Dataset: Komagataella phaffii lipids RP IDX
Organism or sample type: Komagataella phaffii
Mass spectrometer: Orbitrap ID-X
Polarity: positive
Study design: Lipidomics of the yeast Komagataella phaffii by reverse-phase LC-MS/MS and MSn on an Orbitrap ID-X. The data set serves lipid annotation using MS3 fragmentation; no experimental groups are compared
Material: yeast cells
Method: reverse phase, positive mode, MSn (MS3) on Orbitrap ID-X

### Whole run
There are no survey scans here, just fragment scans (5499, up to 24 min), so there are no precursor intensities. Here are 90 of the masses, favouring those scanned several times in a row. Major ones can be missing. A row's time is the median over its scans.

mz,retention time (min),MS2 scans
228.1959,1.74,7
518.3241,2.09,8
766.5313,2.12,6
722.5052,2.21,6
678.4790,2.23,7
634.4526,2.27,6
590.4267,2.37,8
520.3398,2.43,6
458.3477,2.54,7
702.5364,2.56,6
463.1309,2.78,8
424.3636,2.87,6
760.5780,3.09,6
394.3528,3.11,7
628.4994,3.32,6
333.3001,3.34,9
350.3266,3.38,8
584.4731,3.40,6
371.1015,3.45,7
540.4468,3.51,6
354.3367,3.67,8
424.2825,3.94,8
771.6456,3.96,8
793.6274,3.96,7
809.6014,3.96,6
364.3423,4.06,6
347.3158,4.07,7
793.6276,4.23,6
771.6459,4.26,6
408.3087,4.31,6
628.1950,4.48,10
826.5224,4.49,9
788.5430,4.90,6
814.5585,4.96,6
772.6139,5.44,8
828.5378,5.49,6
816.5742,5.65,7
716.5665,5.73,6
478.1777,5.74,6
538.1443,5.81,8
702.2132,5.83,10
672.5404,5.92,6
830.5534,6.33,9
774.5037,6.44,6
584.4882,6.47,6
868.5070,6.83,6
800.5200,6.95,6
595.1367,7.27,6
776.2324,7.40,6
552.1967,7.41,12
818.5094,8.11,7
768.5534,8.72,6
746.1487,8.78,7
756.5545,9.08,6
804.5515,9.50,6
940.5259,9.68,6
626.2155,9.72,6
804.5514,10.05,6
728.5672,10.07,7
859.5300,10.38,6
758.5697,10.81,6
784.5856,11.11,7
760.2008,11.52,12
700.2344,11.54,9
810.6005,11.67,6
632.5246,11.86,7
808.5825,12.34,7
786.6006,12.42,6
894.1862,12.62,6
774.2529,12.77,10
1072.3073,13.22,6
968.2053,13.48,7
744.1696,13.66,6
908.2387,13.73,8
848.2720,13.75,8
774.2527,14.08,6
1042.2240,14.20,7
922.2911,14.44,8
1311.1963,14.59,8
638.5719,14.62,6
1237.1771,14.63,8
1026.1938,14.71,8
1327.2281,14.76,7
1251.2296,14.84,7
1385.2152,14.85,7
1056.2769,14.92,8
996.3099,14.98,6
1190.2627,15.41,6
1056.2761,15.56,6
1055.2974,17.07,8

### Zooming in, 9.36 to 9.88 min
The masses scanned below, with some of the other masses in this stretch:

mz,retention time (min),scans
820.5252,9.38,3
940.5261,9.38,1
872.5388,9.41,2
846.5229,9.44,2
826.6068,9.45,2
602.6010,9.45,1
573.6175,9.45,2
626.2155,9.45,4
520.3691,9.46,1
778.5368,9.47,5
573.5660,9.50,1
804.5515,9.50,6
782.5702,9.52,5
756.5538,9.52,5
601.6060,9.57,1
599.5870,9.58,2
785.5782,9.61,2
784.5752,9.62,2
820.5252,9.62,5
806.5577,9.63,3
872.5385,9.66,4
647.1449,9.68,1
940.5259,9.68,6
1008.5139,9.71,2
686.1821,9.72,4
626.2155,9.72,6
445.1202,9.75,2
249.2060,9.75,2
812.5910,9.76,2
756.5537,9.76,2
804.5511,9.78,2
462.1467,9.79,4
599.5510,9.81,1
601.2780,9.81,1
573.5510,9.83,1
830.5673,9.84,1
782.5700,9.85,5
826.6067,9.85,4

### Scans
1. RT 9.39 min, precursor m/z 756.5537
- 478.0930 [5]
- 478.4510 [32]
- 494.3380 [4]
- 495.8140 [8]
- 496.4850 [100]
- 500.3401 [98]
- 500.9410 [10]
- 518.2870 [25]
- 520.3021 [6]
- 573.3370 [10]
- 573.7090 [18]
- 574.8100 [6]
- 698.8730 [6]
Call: The ion is C42H79NO8P+. This scan alone may not settle the call.

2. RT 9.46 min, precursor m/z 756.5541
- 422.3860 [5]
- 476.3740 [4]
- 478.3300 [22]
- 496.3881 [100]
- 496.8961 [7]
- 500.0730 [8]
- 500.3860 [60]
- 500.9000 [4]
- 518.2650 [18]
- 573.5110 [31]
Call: Assigned ions: 500.3860 C28H55NO4P+, 476.3740 C29H50NO4+. A weak lead: PC 34:3, C42H78NO8P, [M+H]+. (p = 0.53)

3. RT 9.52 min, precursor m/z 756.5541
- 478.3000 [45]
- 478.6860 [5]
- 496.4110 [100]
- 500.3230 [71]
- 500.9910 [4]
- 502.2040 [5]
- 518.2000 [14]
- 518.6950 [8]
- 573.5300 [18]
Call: Ion formula probably C42H79NO8P+.

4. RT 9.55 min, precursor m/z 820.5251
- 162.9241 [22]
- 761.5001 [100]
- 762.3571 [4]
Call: Ion formula probably C44H80KNO8P+. This ion alone may not settle the call. Much of the strong signal is not assigned to this ion.

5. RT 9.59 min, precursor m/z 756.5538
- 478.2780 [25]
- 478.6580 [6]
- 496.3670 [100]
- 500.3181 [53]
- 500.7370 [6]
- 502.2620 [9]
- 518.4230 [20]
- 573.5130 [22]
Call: Ion formula probably C42H79NO8P+. This scan alone may not settle the call. (p = 0.79)

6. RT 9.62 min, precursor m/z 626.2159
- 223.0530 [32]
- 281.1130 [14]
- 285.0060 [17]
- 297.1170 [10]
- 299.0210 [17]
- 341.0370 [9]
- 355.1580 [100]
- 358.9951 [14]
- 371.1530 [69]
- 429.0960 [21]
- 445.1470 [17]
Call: Reads as siloxane background ion. This scan alone may not settle the call. (p = 0.93)

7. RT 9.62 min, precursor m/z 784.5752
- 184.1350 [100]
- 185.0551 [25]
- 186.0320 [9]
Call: Ion formula probably C44H81NO8P+. The selected precursor is its M+2 isotope peak.

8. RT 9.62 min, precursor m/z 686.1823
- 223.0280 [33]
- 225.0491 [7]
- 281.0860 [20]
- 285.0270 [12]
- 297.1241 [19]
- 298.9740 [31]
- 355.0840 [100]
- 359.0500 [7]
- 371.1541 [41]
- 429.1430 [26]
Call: Reads as siloxane background ion. This scan alone may not settle the call. (p = 0.93)

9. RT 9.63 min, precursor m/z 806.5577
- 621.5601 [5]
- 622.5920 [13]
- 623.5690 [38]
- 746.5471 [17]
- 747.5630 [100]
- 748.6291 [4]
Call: Ion formula probably C44H80NNaO8P+. The selected precursor is its M+2 isotope peak.

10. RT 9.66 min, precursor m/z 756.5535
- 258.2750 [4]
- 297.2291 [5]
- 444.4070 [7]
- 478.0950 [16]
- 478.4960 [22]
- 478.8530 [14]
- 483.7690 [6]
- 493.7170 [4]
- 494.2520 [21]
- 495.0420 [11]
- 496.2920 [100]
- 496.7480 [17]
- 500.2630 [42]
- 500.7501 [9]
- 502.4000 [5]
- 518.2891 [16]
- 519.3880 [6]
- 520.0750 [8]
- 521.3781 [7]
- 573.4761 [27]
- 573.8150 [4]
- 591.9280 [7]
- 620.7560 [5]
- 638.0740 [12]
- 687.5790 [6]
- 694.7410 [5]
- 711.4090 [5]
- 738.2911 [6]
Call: Assigned ions: 502.4000 C28H57NO4P+, 478.4960 C32H64NO+. Ion formula probably C42H79NO8P+.

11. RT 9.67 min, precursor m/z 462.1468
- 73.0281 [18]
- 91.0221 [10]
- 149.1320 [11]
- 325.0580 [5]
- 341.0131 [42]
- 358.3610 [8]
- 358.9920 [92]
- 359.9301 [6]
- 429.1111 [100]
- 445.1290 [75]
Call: Small ions: 149.1320 C11H17+, 73.0281 C3H5O2+.

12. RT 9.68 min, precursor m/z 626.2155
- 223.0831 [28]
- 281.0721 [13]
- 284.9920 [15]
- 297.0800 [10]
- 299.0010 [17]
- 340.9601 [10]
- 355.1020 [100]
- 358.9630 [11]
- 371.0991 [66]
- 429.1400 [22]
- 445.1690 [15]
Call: Reads as siloxane background ion. This scan alone may not settle the call. (p = 0.93)

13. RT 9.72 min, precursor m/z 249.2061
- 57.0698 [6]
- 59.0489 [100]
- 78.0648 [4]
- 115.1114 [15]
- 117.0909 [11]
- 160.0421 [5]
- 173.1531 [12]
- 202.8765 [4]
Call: Fragments: 173.1531 C10H21O2+, 117.0909 C6H13O2+, 115.1114 C7H15O+, 59.0489 C3H7O+. C13H29O4+; most likely C13H28O4 as [M+H]+. No structure assigned. (p = 0.98). Class: Organooxygen compounds.
Ranked candidates for C13H28O4 [M+H]+: 11% Tri(propylene glycol) butyl ether, CCCCOCC(C)OCC(C)OCC(C)O | 4% 2-[2-(2-butoxypropoxy)propoxy]propan-1-ol, CCCCOC(C)COC(C)COC(C)CO | 3% 3-[3-(3-butoxypropoxy)propoxy]propan-1-ol, CCCCOCCCOCCCOCCCO | 82% something else

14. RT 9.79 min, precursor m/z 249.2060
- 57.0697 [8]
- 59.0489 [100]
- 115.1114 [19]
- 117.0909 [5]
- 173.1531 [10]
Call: Fragments: 115.1114 C7H15O+, 59.0489 C3H7O+. C13H29O4+; most likely C13H28O4 as [M+H]+. No structure assigned. (p = 0.99). Class: Organooxygen compounds.
Ranked candidates for C13H28O4 [M+H]+: 11% Tri(propylene glycol) butyl ether, CCCCOCC(C)OCC(C)OCC(C)O | 4% 2-[2-(2-butoxypropoxy)propoxy]propan-1-ol, CCCCOC(C)COC(C)COC(C)CO | 3% 3-[3-(3-butoxypropoxy)propoxy]propan-1-ol, CCCCOCCCOCCCOCCCO | 82% something else

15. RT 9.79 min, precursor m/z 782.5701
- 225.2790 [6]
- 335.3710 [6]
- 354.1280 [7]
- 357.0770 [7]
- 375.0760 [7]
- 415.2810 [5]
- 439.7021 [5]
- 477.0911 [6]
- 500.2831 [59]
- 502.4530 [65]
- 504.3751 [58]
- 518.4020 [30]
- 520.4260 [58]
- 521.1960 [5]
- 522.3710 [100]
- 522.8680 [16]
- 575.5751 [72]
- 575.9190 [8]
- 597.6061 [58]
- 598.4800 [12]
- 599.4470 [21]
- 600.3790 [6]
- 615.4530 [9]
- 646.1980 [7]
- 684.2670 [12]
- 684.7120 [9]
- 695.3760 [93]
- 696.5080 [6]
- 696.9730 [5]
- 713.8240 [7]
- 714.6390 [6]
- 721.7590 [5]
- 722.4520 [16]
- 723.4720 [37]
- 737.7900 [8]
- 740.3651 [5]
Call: Ion formula probably C44H81NO8P+. This scan alone may not settle the call.

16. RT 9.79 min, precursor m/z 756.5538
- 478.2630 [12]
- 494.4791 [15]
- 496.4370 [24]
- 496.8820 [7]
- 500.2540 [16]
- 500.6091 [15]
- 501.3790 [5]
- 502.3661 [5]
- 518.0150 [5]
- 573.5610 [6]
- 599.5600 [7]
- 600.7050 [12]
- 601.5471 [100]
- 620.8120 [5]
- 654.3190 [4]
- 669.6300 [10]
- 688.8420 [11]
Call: Fragments: 599.5600 C37H75O5+, 573.5610 C39H73O2+. Ion formula probably C42H79NO8P+.

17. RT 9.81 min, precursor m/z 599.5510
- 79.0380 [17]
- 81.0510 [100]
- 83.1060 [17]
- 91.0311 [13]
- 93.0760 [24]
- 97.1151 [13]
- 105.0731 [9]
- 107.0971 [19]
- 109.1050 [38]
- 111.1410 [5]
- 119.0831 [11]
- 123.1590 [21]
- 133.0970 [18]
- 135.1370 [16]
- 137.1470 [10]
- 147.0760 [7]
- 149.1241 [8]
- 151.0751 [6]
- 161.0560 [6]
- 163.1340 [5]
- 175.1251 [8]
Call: Small ions: 151.0751 C9H11O2+, 147.0760 C5H11N2O3+, 133.0970 C5H13N2O2+.

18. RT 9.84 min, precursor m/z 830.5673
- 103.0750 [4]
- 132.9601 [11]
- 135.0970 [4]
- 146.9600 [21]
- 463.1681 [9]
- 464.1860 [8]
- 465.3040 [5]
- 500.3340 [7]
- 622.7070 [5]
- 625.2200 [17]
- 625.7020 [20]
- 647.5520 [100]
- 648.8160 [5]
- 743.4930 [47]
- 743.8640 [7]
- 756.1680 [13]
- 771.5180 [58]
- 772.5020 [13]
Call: Assigned ions: 647.5520 C41H76O3P+, 103.0750 C5H11O2+. A weak lead: PC 38:5, C46H82NO8P, [M+Na]+. (p = 0.53)

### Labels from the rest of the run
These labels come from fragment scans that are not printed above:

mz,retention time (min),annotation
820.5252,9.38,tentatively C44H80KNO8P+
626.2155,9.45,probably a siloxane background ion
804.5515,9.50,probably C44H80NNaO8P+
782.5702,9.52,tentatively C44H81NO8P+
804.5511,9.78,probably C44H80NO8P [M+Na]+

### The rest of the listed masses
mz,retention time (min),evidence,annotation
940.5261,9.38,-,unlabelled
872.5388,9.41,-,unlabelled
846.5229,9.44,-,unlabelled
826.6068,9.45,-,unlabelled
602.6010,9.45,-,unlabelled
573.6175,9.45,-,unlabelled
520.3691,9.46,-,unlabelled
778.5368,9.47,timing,probably [M+Na]+ of the molecule that gives 756.5538 (tentatively PC 34:3)
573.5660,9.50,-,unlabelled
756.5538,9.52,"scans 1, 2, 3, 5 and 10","tentatively PC 34:3, C42H78NO8P [M+H]+"
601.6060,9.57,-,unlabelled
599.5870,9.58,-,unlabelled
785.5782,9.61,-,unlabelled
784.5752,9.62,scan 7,perhaps an isotope peak of C44H81NO8P+
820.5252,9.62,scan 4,tentatively C44H80KNO8P+ (the spectrum may be mixed)
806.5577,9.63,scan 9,perhaps an isotope peak of C44H80NNaO8P+
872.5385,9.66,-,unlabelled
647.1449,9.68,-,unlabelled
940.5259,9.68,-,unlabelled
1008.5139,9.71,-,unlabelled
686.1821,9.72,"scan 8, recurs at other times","probably a siloxane background ion (perhaps background, or a peak's tail)"
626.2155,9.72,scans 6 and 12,probably a siloxane background ion
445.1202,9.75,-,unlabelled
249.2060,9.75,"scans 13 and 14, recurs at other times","probably C13H28O4 [M+H]+ (perhaps background, or a peak's tail)"
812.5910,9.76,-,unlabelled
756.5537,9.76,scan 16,tentatively C42H79NO8P+
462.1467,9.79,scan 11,unlabelled
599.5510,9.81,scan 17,unlabelled
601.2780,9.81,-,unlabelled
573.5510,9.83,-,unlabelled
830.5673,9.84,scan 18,"tentatively PC 38:5, C46H82NO8P [M+Na]+"
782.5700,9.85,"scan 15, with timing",probably [M+H]+ of the molecule that gives 804.5511 (C44H80NO8P)
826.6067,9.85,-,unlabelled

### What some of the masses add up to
- At 9.52 min, 2 masses probably come from one molecule, tentatively PC 34:3 (C42H78NO8P): 756.5538 [M+H]+ and 778.5368 [M+Na]+.
- At 9.78 min, 2 masses probably come from one molecule, C44H80NO8P: 804.5511 [M+Na]+ and 782.5700 [M+H]+.